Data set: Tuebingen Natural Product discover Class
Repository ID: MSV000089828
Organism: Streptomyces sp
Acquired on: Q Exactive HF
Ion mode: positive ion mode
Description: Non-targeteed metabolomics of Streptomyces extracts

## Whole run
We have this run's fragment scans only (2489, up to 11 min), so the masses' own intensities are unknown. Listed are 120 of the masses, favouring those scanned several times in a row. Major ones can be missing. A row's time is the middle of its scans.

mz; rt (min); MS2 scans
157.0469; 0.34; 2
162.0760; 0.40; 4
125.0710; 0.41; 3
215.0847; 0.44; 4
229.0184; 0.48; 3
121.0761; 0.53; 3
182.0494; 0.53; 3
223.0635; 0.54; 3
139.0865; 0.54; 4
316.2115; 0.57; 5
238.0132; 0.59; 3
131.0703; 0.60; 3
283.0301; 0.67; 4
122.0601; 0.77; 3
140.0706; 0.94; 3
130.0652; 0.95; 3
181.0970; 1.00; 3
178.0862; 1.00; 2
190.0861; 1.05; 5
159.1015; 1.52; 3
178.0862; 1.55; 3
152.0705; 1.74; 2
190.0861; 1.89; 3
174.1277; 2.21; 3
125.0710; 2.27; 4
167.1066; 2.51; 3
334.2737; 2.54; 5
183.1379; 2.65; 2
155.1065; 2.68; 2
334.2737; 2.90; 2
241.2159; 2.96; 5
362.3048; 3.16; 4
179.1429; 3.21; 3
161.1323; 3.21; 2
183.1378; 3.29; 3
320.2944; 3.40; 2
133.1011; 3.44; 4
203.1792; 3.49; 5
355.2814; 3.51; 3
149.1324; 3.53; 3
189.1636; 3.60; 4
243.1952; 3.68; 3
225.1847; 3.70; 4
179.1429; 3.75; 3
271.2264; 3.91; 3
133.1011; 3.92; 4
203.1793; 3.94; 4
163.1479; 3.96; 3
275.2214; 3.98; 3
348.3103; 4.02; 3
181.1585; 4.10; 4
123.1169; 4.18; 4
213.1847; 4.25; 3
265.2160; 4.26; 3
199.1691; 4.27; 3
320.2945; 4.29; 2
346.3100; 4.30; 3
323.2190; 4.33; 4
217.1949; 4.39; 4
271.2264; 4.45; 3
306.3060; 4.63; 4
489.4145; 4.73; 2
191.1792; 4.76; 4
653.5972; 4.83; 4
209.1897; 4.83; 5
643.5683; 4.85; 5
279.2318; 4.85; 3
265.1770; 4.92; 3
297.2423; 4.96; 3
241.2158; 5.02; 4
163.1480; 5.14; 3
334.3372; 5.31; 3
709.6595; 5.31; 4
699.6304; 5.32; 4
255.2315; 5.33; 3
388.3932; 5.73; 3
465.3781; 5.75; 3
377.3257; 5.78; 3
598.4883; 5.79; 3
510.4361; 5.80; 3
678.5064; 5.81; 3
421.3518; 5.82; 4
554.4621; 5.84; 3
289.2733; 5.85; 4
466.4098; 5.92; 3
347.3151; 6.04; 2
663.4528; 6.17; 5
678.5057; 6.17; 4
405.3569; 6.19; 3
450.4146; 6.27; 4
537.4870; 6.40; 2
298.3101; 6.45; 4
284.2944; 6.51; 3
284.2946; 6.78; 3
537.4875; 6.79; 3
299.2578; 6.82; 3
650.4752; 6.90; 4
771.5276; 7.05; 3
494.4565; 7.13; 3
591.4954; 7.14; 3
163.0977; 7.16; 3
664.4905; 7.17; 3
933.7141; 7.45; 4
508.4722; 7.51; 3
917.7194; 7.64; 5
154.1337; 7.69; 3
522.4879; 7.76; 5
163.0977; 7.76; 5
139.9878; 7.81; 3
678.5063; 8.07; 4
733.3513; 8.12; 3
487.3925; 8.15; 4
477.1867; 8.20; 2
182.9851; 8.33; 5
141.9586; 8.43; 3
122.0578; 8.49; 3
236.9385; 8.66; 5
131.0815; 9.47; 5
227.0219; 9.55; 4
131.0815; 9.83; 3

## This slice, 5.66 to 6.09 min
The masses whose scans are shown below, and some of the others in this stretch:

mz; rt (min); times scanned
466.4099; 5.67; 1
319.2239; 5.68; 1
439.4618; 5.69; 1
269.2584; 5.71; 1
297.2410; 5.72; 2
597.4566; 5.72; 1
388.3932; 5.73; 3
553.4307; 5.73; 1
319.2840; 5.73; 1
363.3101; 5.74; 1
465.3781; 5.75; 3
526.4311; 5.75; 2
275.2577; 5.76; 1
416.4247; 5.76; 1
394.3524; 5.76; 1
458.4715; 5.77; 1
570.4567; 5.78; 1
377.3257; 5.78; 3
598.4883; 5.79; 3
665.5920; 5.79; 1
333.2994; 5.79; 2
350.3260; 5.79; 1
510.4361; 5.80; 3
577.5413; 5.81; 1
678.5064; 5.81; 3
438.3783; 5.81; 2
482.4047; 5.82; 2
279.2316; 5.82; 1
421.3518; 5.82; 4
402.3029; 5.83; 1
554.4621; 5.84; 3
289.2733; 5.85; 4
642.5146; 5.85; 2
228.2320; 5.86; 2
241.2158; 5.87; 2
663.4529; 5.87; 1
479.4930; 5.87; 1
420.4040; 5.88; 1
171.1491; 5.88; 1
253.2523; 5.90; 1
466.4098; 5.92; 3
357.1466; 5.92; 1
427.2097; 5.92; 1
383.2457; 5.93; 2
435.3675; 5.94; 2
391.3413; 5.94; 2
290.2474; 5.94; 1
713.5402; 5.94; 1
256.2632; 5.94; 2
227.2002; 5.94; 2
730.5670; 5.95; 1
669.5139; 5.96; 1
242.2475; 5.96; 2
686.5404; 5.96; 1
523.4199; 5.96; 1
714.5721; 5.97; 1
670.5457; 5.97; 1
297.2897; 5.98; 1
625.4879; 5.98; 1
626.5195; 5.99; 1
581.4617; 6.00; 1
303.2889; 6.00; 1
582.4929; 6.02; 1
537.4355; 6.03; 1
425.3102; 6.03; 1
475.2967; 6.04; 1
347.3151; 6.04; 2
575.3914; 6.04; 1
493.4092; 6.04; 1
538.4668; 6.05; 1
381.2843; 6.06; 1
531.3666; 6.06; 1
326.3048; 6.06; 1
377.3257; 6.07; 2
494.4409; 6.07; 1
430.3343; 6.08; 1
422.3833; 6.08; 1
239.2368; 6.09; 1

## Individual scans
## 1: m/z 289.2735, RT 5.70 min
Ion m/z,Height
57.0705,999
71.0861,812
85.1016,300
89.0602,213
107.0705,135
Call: Ion C17H37O3+, likely [M+H]+ of C17H36O3; structure open. Likely class: Organooxygen compounds.
Possible structures for C17H36O3 [M+H]+ (probability):
  2-(2-tridecoxyethoxy)ethanol, CCCCCCCCCCCCCOCCOCCO, p=27%
  none of these, p=73%
Fragment ions:
  107.0705 C4H11O3+ loss of C13H26
  85.1016 C6H13+
  71.0861 C5H11+
  57.0705 C4H9+

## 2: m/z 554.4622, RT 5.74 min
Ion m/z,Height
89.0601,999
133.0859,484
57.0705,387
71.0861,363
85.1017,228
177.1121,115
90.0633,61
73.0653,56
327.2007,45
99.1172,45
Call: [M+NH4]+ of C29H60O8; a weak lead is CCCCCCCCCCCCCCCOCCOCCOCCOCCOCCOCCOCCO or something close to it. Likely class: Organooxygen compounds.
Fragment ions:
  99.1172 C7H15+
  85.1017 C6H13+
  73.0653 C4H9O+
  71.0861 C5H11+
  57.0705 C4H9+

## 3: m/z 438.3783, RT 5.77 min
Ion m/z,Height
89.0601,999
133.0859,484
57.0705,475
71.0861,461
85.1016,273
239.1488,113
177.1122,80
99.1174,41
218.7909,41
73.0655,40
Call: Ion C23H52NO6+, likely [M+NH4]+ of C23H48O6; structure open. Likely class: Organooxygen compounds.
Fragment ions:
  239.1488 C10H23O6+ loss of C13H29N
  99.1174 C7H15+
  85.1016 C6H13+
  73.0655 C4H9O+
  71.0861 C5H11+
  57.0705 C4H9+

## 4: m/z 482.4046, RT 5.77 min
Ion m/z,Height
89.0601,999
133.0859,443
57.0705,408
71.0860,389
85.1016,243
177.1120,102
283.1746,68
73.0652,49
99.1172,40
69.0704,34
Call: Ion C25H56NO7+, likely [M+NH4]+ of C25H52O7; structure open. Likely class: Organooxygen compounds.
Fragment ions:
  85.1016 C6H13+
  73.0652 C4H9O+
  71.0860 C5H11+
  57.0705 C4H9+

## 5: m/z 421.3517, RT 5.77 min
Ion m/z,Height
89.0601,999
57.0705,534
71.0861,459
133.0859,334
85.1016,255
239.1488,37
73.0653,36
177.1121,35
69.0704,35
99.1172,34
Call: Comes out with scan 3, and the two masses fit one molecule, C23H48O6, as [M+NH4]+ there and [M+H]+ here. That would make the ion C23H49O6+.
Possible structures for C23H48O6 [M+H]+ (probability):
  2-[2-[2-[2-(2-tridecoxyethoxy)ethoxy]ethoxy]ethoxy]ethanol, CCCCCCCCCCCCCOCCOCCOCCOCCOCCO, p=48%
  none of these, p=52%
Fragment ions:
  85.1016 C6H13+
  71.0861 C5H11+
  57.0705 C4H9+

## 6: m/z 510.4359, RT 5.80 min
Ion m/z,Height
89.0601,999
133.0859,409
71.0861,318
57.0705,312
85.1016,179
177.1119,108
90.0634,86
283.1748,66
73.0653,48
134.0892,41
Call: [M+NH4]+ of C27H56O7; a weak lead is CCCCCCCCCCCCCCCOCCOCCOCCOCCOCCOCCO or something close to it. Likely class: Organooxygen compounds.
Fragment ions:
  283.1748 C12H27O7+
  85.1016 C6H13+
  73.0653 C4H9O+
  71.0861 C5H11+
  57.0705 C4H9+

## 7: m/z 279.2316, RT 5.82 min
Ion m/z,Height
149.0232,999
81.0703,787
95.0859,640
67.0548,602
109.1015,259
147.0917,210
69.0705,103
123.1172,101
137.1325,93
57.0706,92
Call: Ion formula C18H31O2+; adduct and structure open. Likely class: Fatty Acyls. May be an in-source fragment.
Fragment ions:
  137.1325 C10H17+ loss of C8H14O2
  123.1172 C9H15+ loss of C9H16O2
  109.1015 C8H13+ loss of C10H18O2
  95.0859 C7H11+ loss of C11H20O2
  81.0703 C6H9+ loss of C12H22O2
  69.0705 C5H9+
  67.0548 C5H7+
  57.0706 C4H9+

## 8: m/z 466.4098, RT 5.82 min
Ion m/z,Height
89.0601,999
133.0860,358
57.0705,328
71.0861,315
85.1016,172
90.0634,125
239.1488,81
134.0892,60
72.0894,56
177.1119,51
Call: [M+NH4]+ of C25H52O6; a weak lead is CCCCCCCCCCCCCCCOCCOCCOCCOCCOCCO or something close to it. Likely class: Organooxygen compounds.
Fragment ions:
  239.1488 C10H23O6+
  85.1016 C6H13+
  71.0861 C5H11+
  57.0705 C4H9+

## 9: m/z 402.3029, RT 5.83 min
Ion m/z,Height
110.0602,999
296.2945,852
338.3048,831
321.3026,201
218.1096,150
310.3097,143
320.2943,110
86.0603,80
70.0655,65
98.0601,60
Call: By mass alone: 110.0602 C6H8NO+, 98.0601 C5H8NO+, 86.0603 C4H8NO+, 70.0655 C4H8N+.

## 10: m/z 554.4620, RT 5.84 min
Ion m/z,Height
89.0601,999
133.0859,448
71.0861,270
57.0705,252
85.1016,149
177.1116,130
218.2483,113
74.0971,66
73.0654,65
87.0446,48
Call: [M+NH4]+ of C29H60O8; a weak lead is CCCCCCCCCCCCCCCOCCOCCOCCOCCOCCOCCOCCO or something close to it. Likely class: Organooxygen compounds.
Fragment ions:
  87.0446 C4H7O2+
  85.1016 C6H13+
  73.0654 C4H9O+
  71.0861 C5H11+
  57.0705 C4H9+

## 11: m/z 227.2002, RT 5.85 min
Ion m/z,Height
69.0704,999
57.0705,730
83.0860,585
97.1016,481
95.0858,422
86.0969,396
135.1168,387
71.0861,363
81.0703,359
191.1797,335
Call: Precursor loses 2 H2O to 191.1797. By mass alone: 97.1016 C7H13+, 95.0858 C7H11+, 83.0860 C6H11+, 81.0703 C6H9+, 71.0861 C5H11+, 69.0704 C5H9+.

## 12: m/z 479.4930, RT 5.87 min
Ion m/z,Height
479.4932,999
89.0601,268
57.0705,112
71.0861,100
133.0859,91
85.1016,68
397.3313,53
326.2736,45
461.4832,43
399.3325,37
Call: Precursor loses H2O to 461.4832. By mass alone: 133.0859 C6H13O3+, 89.0601 C4H9O2+, 85.1016 C6H13+, 71.0861 C5H11+. Possible markers: 133.0859 (polyethylene glycol unit), 89.0601 (polyethylene glycol unit).

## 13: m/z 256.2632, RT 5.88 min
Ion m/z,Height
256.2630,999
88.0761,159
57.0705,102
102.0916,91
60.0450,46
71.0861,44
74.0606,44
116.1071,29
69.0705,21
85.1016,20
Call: Likely Palmitamide, CCCCCCCCCCCCCCCC(N)=O or a close isomer (C16H33NO, [M+H]+). Likely class: Fatty Acyls.
Fragment ions:
  256.2630 C16H34NO+ precursor
  116.1071 C6H14NO+ loss of C10H20
  102.0916 C5H12NO+ loss of C11H22
  88.0761 C4H10NO+ loss of C12H24
  85.1016 C6H13+ loss of C10H21NO
  74.0606 C3H8NO+ loss of C13H26
  71.0861 C5H11+ loss of C11H23NO
  69.0705 C5H9+ loss of C11H25NO
  60.0450 C2H6NO+ loss of C14H28
  57.0705 C4H9+ loss of C12H25NO

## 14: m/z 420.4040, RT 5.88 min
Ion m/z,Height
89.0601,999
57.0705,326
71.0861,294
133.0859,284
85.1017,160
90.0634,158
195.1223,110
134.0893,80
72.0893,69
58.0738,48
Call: [M+NH4]+ of C24H50O4; a weak lead is 2-[2-(2-octadecoxyethoxy)ethoxy]ethanol, CCCCCCCCCCCCCCCCCCOCCOCCOCCO or something close to it. Likely class: Organooxygen compounds.
Possible structures for C24H50O4 [M+NH4]+ (probability):
  2-[2-(2-octadecoxyethoxy)ethoxy]ethanol, CCCCCCCCCCCCCCCCCCOCCOCCOCCO, p=34%
  CC(C)CCCCCCCCCCCCCCCOCCOCCOCCO (in silico), p=4%
  none of these, p=62%
Fragment ions:
  85.1017 C6H13+
  71.0861 C5H11+
  57.0705 C4H9+

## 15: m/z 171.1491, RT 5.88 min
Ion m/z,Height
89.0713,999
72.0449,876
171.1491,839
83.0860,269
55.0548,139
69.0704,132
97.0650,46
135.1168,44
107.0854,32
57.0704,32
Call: Ion C9H19N2O+, likely [M+H]+ of C9H18N2O; structure open.
Possible structures for C9H18N2O [M+H]+ (probability):
  3-Cyclohexyl-1,1-dimethylurea, CN(C)C(=O)NC1CCCCC1, p=25%
  none of these, p=75%
Fragment ions:
  171.1491 C9H19N2O+ precursor
  97.0650 C6H9O+ loss of C3H10N2
  89.0713 C3H9N2O+ loss of C6H10
  83.0860 C6H11+ loss of C3H8N2O
  72.0449 C3H6NO+ loss of C6H13N
  69.0704 C5H9+ loss of C4H10N2O
  55.0548 C4H7+ loss of C5H12N2O

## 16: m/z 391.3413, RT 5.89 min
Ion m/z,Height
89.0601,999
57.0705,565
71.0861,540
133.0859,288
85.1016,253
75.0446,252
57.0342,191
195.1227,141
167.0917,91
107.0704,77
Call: [M+H]+ of C22H46O5; a weak lead is 2-[2-[2-(2-tetradecoxyethoxy)ethoxy]ethoxy]ethanol, CCCCCCCCCCCCCCOCCOCCOCCOCCO or something close to it. Likely class: Organooxygen compounds.
Fragment ions:
  195.1227 C8H19O5+ loss of C14H28
  167.0917 C6H15O5+
  107.0704 C4H11O3+
  85.1016 C6H13+
  75.0446 C3H7O2+
  71.0861 C5H11+
  57.0705 C4H9+
  57.0342 C3H5O+

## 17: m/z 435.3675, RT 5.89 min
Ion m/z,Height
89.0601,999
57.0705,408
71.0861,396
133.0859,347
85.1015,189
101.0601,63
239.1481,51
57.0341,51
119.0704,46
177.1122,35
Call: [M+H]+ of C24H50O6; a weak lead is CCCCCCCCCCCCCCOCCOCCOCCOCCOCCO or something close to it. Likely class: Organooxygen compounds.
Fragment ions:
  119.0704 C5H11O3+
  101.0601 C5H9O2+
  85.1015 C6H13+
  71.0861 C5H11+
  57.0705 C4H9+
  57.0341 C3H5O+

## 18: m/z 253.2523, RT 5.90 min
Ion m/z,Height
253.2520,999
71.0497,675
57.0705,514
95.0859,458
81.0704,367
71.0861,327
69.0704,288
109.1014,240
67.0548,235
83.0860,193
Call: Ion formula C17H33O+; adduct and structure open.
Fragment ions:
  253.2520 C17H33O+ precursor
  109.1014 C8H13+ loss of C9H20O
  95.0859 C7H11+ loss of C10H22O
  83.0860 C6H11+ loss of C11H22O
  81.0704 C6H9+ loss of C11H24O
  71.0861 C5H11+ loss of C12H22O
  71.0497 C4H7O+ loss of C13H26
  69.0704 C5H9+ loss of C12H24O
  67.0548 C5H7+ loss of C12H26O
  57.0705 C4H9+ loss of C13H24O

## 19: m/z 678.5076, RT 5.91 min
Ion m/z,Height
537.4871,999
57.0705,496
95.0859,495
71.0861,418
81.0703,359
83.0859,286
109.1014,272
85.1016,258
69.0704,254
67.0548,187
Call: Lipid: PE 31:0 (C36H72NO8P, [M+H]+).
Fragment ions:
  109.1014 C8H13+
  95.0859 C7H11+
  85.1016 C6H13+
  83.0859 C6H11+
  81.0703 C6H9+
  71.0861 C5H11+
  69.0704 C5H9+
  67.0548 C5H7+
  57.0705 C4H9+

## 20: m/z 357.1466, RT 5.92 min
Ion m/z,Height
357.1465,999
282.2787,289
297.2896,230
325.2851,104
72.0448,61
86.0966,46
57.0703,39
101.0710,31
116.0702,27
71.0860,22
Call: By mass alone: 101.0710 C4H9N2O+, 86.0966 C5H12N+, 72.0448 C3H6NO+, 71.0860 C5H11+, 57.0703 C4H9+. Possible markers: 86.0966 (leucine or isoleucine immonium).

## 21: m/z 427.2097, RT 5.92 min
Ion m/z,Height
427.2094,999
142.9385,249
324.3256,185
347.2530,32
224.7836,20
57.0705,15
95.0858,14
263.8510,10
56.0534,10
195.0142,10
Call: Precursor loses SO3 to 347.2530. By mass alone: 95.0858 C7H11+, 57.0705 C4H9+.

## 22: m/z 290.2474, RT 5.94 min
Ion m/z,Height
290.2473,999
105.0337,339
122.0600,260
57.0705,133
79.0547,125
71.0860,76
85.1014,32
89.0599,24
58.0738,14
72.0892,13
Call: Likely N-dodecylbenzamide, CCCCCCCCCCCCNC(=O)c1ccccc1 or a close isomer (C19H31NO, [M+H]+). Likely class: Benzene and substituted derivatives.
Fragment ions:
  290.2473 C19H32NO+ precursor
  122.0600 C7H8NO+ loss of C12H24
  105.0337 C7H5O+ loss of C12H27N
  85.1014 C6H13+
  79.0547 C6H7+
  71.0860 C5H11+
  57.0705 C4H9+

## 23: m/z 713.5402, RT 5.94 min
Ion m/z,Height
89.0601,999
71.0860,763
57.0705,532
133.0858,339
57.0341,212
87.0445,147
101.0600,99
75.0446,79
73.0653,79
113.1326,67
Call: Ion formula C37H77O12+; adduct and structure open.
Fragment ions:
  133.0858 C6H13O3+
  113.1326 C8H17+
  101.0600 C5H9O2+
  89.0601 C4H9O2+
  87.0445 C4H7O2+
  75.0446 C3H7O2+
  73.0653 C4H9O+
  71.0860 C5H11+
  57.0705 C4H9+
  57.0341 C3H5O+

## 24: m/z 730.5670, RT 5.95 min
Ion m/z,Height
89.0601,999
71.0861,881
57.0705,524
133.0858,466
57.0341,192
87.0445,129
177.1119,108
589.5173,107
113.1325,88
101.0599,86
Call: Ion C37H80NO12+, likely [M+NH4]+ of C37H76O12; structure open. Likely class: Organooxygen compounds.
Possible structures for C37H76O12 [M+NH4]+ (probability):
  CCCCCCCCCCCCCCCOCCOCCOCCOCCOCCOCCOCCOCCOCCOCCOCCO, p=53%
  none of these, p=47%
Fragment ions:
  177.1119 C8H17O4+
  133.0858 C6H13O3+
  113.1325 C8H17+
  101.0599 C5H9O2+
  89.0601 C4H9O2+
  87.0445 C4H7O2+
  71.0861 C5H11+
  57.0705 C4H9+
  57.0341 C3H5O+

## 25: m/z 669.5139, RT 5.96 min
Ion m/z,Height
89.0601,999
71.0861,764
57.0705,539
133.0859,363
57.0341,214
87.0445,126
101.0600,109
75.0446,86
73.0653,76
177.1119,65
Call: Ion formula C35H73O11+; adduct and structure open. Likely class: Organooxygen compounds.
Fragment ions:
  177.1119 C8H17O4+
  133.0859 C6H13O3+
  101.0600 C5H9O2+
  89.0601 C4H9O2+
  87.0445 C4H7O2+
  75.0446 C3H7O2+
  73.0653 C4H9O+
  71.0861 C5H11+
  57.0705 C4H9+
  57.0341 C3H5O+

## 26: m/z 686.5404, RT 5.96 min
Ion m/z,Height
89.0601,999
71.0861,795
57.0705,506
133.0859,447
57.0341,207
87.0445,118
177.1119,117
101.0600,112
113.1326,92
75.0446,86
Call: [M+NH4]+ of C35H72O11; a weak lead is CCCCCCCCCCCCCCCOCCOCCOCCOCCOCCOCCOCCOCCOCCOCCO or something close to it. Likely class: Organooxygen compounds.
Possible structures for C35H72O11 [M+NH4]+ (probability):
  CCCCCCCCCCCCCCCOCCOCCOCCOCCOCCOCCOCCOCCOCCOCCO, p=40%
  none of these, p=60%
Fragment ions:
  177.1119 C8H17O4+
  133.0859 C6H13O3+
  113.1326 C8H17+
  101.0600 C5H9O2+
  89.0601 C4H9O2+
  87.0445 C4H7O2+
  75.0446 C3H7O2+
  71.0861 C5H11+
  57.0705 C4H9+
  57.0341 C3H5O+

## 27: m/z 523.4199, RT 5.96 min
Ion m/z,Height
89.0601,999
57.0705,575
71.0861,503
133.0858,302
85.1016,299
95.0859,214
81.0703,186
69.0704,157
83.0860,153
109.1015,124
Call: Ion C28H59O8+, likely [M+H]+ of C28H58O8; structure open. Likely class: Organooxygen compounds.
Possible structures for C28H58O8 [M+H]+ (probability):
  CCCCCCCCCCCCCCOCCOCCOCCOCCOCCOCCOCCO, p=48%
  CCCCCCCCCCCC(C)COCCOCCOCCOCCOCCOCCOCCO (in silico), p=3%
  none of these, p=49%
Fragment ions:
  109.1015 C8H13+
  95.0859 C7H11+
  85.1016 C6H13+
  83.0860 C6H11+
  81.0703 C6H9+
  71.0861 C5H11+
  69.0704 C5H9+
  57.0705 C4H9+

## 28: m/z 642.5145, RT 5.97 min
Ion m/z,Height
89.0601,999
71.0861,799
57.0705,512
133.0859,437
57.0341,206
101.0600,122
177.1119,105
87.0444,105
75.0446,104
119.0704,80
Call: [M+NH4]+ of C33H68O10; a weak lead is CCCCCCCCCCCCCCCOCCOCCOCCOCCOCCOCCOCCOCCOCCO or something close to it. Likely class: Glycerolipids.
Fragment ions:
  177.1119 C8H17O4+
  133.0859 C6H13O3+
  119.0704 C5H11O3+
  101.0600 C5H9O2+
  89.0601 C4H9O2+
  87.0444 C4H7O2+
  75.0446 C3H7O2+
  71.0861 C5H11+
  57.0705 C4H9+
  57.0341 C3H5O+

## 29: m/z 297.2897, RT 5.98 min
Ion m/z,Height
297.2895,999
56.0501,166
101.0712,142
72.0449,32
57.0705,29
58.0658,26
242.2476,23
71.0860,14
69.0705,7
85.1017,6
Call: Ion C18H37N2O+, likely [M+H]+ of C18H36N2O; structure open.
Fragment ions:
  297.2895 C18H37N2O+ precursor
  242.2476 C15H32NO+ loss of C3H5N
  101.0712 C4H9N2O+ loss of C14H28
  72.0449 C3H6NO+
  71.0860 C5H11+
  69.0705 C5H9+
  58.0658 C3H8N+
  57.0705 C4H9+
  56.0501 C3H6N+

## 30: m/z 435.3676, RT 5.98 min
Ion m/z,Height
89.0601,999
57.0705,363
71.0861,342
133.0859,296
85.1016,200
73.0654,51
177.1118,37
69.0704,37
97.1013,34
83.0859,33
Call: [M+H]+ of C24H50O6; a weak lead is CCCCCCCCCCCCCCOCCOCCOCCOCCOCCO or something close to it. Likely class: Organooxygen compounds.
Fragment ions:
  85.1016 C6H13+
  73.0654 C4H9O+
  71.0861 C5H11+
  57.0705 C4H9+

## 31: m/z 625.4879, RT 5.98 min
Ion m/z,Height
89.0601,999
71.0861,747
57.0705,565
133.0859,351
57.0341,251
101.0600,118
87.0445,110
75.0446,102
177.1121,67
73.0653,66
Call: Ion formula C33H69O10+; adduct and structure open. Likely class: Glycerolipids.
Fragment ions:
  177.1121 C8H17O4+
  133.0859 C6H13O3+
  101.0600 C5H9O2+
  89.0601 C4H9O2+
  87.0445 C4H7O2+
  75.0446 C3H7O2+
  73.0653 C4H9O+
  71.0861 C5H11+
  57.0705 C4H9+
  57.0341 C3H5O+

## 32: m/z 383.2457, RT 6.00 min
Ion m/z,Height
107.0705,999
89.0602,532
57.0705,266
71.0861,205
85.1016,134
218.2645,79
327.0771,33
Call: [M+H]+ of C18H38O6S; a weak lead is 2-(2-tetradecoxyethoxy)ethyl hydrogen sulfate, CCCCCCCCCCCCCCOCCOCCOS(=O)(=O)O or something close to it. Likely class: Organic sulfuric acids and derivatives.
Fragment ions:
  107.0705 C4H11O3+
  89.0602 C4H9O2+
  85.1016 C6H13+
  71.0861 C5H11+
  57.0705 C4H9+

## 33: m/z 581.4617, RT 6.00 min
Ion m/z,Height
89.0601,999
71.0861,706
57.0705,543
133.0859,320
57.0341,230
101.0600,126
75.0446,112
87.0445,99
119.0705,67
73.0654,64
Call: Ion formula C31H65O9+; adduct and structure open. Likely class: Organooxygen compounds.
Fragment ions:
  119.0705 C5H11O3+
  101.0600 C5H9O2+
  87.0445 C4H7O2+
  75.0446 C3H7O2+
  73.0654 C4H9O+
  71.0861 C5H11+
  57.0705 C4H9+
  57.0341 C3H5O+

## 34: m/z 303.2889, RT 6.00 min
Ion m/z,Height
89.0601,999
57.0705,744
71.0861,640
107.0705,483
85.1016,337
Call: [M+H]+ of C18H38O3; a weak lead is 2-(2-tetradecoxyethoxy)ethanol, CCCCCCCCCCCCCCOCCOCCO or something close to it. Likely class: Organooxygen compounds.
Fragment ions:
  107.0705 C4H11O3+ loss of C14H28
  85.1016 C6H13+
  71.0861 C5H11+
  57.0705 C4H9+

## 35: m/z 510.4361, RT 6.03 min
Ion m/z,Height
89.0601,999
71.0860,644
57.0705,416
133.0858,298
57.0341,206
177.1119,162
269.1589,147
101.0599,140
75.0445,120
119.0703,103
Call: [M+NH4]+ of C27H56O7; a weak lead is CCCCCCCCCCCCCCCOCCOCCOCCOCCOCCOCCO or something close to it.
Fragment ions:
  119.0703 C5H11O3+
  101.0599 C5H9O2+
  75.0445 C3H7O2+
  71.0860 C5H11+
  57.0705 C4H9+
  57.0341 C3H5O+

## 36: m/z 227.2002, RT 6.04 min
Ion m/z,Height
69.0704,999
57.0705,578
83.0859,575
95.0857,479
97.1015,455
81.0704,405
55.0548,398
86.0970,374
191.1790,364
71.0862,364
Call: Precursor loses 2 H2O to 191.1790. By mass alone: 97.1015 C7H13+, 95.0857 C7H11+, 83.0859 C6H11+, 81.0704 C6H9+, 69.0704 C5H9+, 55.0548 C4H7+.

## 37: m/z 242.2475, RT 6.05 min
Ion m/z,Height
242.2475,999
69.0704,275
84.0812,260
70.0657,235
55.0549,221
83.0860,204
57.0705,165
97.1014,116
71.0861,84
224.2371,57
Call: Ion C15H32NO+, likely [M+H]+ of C15H31NO; structure open.
Fragment ions:
  242.2475 C15H32NO+ precursor
  224.2371 C15H30N+ loss of H2O
  97.1014 C7H13+ loss of C8H19NO
  84.0812 C5H10N+ loss of C10H22O
  83.0860 C6H11+ loss of C9H21NO
  71.0861 C5H11+ loss of C10H21NO
  70.0657 C4H8N+ loss of C11H24O
  69.0704 C5H9+ loss of C10H23NO
  57.0705 C4H9+ loss of C11H23NO
  55.0549 C4H7+ loss of C11H25NO

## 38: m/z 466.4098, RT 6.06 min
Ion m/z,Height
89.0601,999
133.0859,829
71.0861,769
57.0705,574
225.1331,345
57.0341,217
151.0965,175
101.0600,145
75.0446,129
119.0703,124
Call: Ion C25H56NO6+, likely [M+NH4]+ of C25H52O6; structure open.
Fragment ions:
  225.1331 C9H21O6+
  151.0965 C6H15O4+
  119.0703 C5H11O3+
  101.0600 C5H9O2+
  75.0446 C3H7O2+
  71.0861 C5H11+
  57.0705 C4H9+
  57.0341 C3H5O+

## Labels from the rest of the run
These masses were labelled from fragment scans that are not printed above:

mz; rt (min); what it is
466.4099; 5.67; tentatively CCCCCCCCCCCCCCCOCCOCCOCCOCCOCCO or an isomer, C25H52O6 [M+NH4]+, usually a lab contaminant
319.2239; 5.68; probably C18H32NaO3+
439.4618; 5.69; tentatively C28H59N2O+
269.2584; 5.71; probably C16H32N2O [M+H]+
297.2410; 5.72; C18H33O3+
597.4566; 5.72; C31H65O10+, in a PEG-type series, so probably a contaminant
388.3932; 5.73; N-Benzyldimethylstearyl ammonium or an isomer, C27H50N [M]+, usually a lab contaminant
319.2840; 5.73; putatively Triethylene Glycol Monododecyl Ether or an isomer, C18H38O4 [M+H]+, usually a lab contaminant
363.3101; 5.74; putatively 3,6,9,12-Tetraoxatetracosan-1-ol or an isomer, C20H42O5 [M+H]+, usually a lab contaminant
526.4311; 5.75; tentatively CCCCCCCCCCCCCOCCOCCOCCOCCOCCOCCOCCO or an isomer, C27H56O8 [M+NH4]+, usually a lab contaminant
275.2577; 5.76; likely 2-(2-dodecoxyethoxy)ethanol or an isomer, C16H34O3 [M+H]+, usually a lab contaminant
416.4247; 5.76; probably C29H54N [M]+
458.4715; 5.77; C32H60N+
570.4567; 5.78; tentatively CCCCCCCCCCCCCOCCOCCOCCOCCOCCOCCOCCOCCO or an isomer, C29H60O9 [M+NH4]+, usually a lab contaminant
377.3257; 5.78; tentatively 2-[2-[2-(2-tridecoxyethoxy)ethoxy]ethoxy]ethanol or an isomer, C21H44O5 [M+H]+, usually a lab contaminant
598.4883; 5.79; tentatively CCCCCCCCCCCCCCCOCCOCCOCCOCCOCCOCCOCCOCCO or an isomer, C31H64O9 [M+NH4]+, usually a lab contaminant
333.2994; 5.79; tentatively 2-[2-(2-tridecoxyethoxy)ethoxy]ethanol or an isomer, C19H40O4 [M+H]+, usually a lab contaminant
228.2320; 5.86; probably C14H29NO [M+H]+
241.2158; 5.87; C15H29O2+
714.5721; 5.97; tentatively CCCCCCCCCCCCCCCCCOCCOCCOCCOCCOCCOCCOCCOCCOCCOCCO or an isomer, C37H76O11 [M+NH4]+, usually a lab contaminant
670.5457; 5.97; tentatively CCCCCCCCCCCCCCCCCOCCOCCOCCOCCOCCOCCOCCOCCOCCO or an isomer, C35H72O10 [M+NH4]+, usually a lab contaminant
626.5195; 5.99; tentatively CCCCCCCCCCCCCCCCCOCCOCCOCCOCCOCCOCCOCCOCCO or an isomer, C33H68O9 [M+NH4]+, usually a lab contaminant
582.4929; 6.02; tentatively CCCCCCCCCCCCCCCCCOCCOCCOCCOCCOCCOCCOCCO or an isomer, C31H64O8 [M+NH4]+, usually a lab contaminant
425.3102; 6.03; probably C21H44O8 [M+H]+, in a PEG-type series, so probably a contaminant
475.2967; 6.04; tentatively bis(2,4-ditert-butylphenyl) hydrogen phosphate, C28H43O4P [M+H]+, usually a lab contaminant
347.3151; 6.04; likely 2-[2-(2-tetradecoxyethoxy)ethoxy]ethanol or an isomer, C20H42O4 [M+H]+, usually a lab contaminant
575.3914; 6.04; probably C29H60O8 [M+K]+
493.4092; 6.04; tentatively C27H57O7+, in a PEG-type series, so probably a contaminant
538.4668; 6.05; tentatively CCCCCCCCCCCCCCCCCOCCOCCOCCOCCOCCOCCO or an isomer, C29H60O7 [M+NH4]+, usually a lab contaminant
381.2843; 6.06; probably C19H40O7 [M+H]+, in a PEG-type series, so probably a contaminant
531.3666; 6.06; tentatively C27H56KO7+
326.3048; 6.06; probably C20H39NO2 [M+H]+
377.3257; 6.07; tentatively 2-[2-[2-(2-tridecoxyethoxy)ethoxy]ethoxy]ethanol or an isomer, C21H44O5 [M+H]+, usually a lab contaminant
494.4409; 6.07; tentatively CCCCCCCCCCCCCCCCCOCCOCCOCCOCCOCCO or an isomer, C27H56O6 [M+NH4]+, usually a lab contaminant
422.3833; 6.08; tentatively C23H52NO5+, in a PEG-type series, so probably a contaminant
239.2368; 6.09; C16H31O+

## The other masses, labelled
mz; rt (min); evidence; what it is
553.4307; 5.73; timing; probably [M+H]+ of the molecule that gives 570.4567 (tentatively CCCCCCCCCCCCCOCCOCCOCCOCCOCCOCCOCCOCCO or an isomer), usually a lab contaminant
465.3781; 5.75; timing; probably [M+H]+ of the molecule that gives 482.4047 (C25H52O7), in a PEG-type series, so probably a contaminant
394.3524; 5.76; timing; probably [M+NH4]+ of the molecule that gives 377.3257 (C21H44O5), usually a lab contaminant
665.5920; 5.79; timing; probably [2M+H]+ of the molecule that gives 333.2994 (tentatively 2-[2-(2-tridecoxyethoxy)ethoxy]ethanol or an isomer), usually a lab contaminant
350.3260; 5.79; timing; probably [M+NH4]+ of the molecule that gives 333.2994 (tentatively 2-[2-(2-tridecoxyethoxy)ethoxy]ethanol or an isomer), usually a lab contaminant
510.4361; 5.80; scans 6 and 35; tentatively CCCCCCCCCCCCCCCOCCOCCOCCOCCOCCOCCO or an isomer, C27H56O7 [M+NH4]+, usually a lab contaminant
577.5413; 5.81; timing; probably [2M+H]+ of the molecule that gives 289.2733 (C17H36O3), in a PEG-type series, so probably a contaminant
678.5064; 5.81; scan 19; PE 31:0, C36H72NO8P [M+H]+
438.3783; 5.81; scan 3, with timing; probably [M+NH4]+ of the molecule that gives 421.3518 (C23H48O6), in a PEG-type series, so probably a contaminant
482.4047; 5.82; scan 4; probably C25H52O7 [M+NH4]+, in a PEG-type series, so probably a contaminant
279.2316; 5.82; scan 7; C18H31O2+
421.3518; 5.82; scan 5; probably C23H48O6 [M+H]+, in a PEG-type series, so probably a contaminant
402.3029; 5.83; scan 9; unlabelled
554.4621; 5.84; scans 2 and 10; tentatively CCCCCCCCCCCCCCCOCCOCCOCCOCCOCCOCCOCCO or an isomer, C29H60O8 [M+NH4]+, usually a lab contaminant
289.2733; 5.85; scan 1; probably C17H36O3 [M+H]+, in a PEG-type series, so probably a contaminant
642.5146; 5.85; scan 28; tentatively CCCCCCCCCCCCCCCOCCOCCOCCOCCOCCOCCOCCOCCOCCO or an isomer, C33H68O10 [M+NH4]+, usually a lab contaminant
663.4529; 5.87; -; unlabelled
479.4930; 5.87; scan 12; unlabelled
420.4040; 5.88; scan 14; tentatively 2-[2-(2-octadecoxyethoxy)ethoxy]ethanol or an isomer, C24H50O4 [M+NH4]+, usually a lab contaminant
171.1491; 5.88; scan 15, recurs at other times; probably C9H18N2O [M+H]+ (perhaps background, or a peak's tail)
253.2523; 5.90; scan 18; C17H33O+
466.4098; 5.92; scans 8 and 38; tentatively CCCCCCCCCCCCCCCOCCOCCOCCOCCOCCO or an isomer, C25H52O6 [M+NH4]+, usually a lab contaminant
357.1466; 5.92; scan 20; unlabelled
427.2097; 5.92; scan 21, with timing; probably [M+2Na-H]+ of the molecule that gives 383.2457 (C18H38O6S), usually a lab contaminant
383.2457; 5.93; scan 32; tentatively 2-(2-tetradecoxyethoxy)ethyl hydrogen sulfate or an isomer, C18H38O6S [M+H]+, usually a lab contaminant
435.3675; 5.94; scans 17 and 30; tentatively CCCCCCCCCCCCCCOCCOCCOCCOCCOCCO or an isomer, C24H50O6 [M+H]+, usually a lab contaminant
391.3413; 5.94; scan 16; tentatively 2-[2-[2-(2-tetradecoxyethoxy)ethoxy]ethoxy]ethanol or an isomer, C22H46O5 [M+H]+, usually a lab contaminant
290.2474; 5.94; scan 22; likely N-dodecylbenzamide or an isomer, C19H31NO [M+H]+
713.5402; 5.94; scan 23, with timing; probably [M+H]+ of the molecule that gives 730.5670 (C37H76O12), in a PEG-type series, so probably a contaminant
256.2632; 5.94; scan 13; likely Palmitamide or an isomer, C16H33NO [M+H]+, usually a lab contaminant
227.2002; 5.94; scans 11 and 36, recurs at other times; unlabelled (perhaps background, or a peak's tail)
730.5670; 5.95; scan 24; probably C37H76O12 [M+NH4]+, in a PEG-type series, so probably a contaminant
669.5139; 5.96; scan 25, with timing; probably [M+H]+ of the molecule that gives 686.5404 (C35H72O11), usually a lab contaminant
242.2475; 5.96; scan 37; probably C15H31NO [M+H]+
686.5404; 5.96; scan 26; tentatively CCCCCCCCCCCCCCCOCCOCCOCCOCCOCCOCCOCCOCCOCCOCCO or an isomer, C35H72O11 [M+NH4]+, usually a lab contaminant
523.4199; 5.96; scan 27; probably C28H58O8 [M+H]+, in a PEG-type series, so probably a contaminant
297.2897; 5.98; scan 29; probably C18H36N2O [M+H]+
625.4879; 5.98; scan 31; C33H69O10+, in a PEG-type series, so probably a contaminant
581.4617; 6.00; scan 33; C31H65O9+, in a PEG-type series, so probably a contaminant
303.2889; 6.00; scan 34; tentatively 2-(2-tetradecoxyethoxy)ethanol or an isomer, C18H38O3 [M+H]+, usually a lab contaminant
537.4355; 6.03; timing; probably [M+H]+ of the molecule that gives 575.3914 (C29H60O8)
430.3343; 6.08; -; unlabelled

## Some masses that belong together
- At 5.78 min, 2 masses probably come from one molecule, tentatively CCCCCCCCCCCCCOCCOCCOCCOCCOCCOCCOCCOCCO or an isomer (C29H60O9), usually a lab contaminant: 570.4567 [M+NH4]+ and 553.4307 [M+H]+.
- At 5.78 min, 2 masses probably come from one molecule, tentatively 2-[2-[2-(2-tridecoxyethoxy)ethoxy]ethoxy]ethanol or an isomer (C21H44O5), usually a lab contaminant: 377.3257 [M+H]+ and 394.3524 [M+NH4]+.
- At 5.79 min, 3 masses probably come from one molecule, tentatively 2-[2-(2-tridecoxyethoxy)ethoxy]ethanol or an isomer (C19H40O4), usually a lab contaminant: 333.2994 [M+H]+, 350.3260 [M+NH4]+ and 665.5920 [2M+H]+.
- At 5.82 min, 2 masses probably come from one molecule, C25H52O7, in a PEG-type series, so probably a contaminant: 482.4047 [M+NH4]+ and 465.3781 [M+H]+.
- At 5.82 min, 2 masses probably come from one molecule, C23H48O6, in a PEG-type series, so probably a contaminant: 421.3518 [M+H]+ and 438.3783 [M+NH4]+.
- At 5.85 min, 2 masses probably come from one molecule, C17H36O3, in a PEG-type series, so probably a contaminant: 289.2733 [M+H]+ and 577.5413 [2M+H]+.
- At 5.93 min, 2 masses probably come from one molecule, tentatively 2-(2-tetradecoxyethoxy)ethyl hydrogen sulfate or an isomer (C18H38O6S), usually a lab contaminant: 383.2457 [M+H]+ and 427.2097 [M+2Na-H]+.
- At 5.95 min, 2 masses probably come from one molecule, C37H76O12, in a PEG-type series, so probably a contaminant: 730.5670 [M+NH4]+ and 713.5402 [M+H]+.
- At 5.96 min, 2 masses probably come from one molecule, tentatively CCCCCCCCCCCCCCCOCCOCCOCCOCCOCCOCCOCCOCCOCCOCCO or an isomer (C35H72O11), usually a lab contaminant: 686.5404 [M+NH4]+ and 669.5139 [M+H]+.
- At 6.04 min, 2 masses probably come from one molecule, C29H60O8: 575.3914 [M+K]+ and 537.4355 [M+H]+.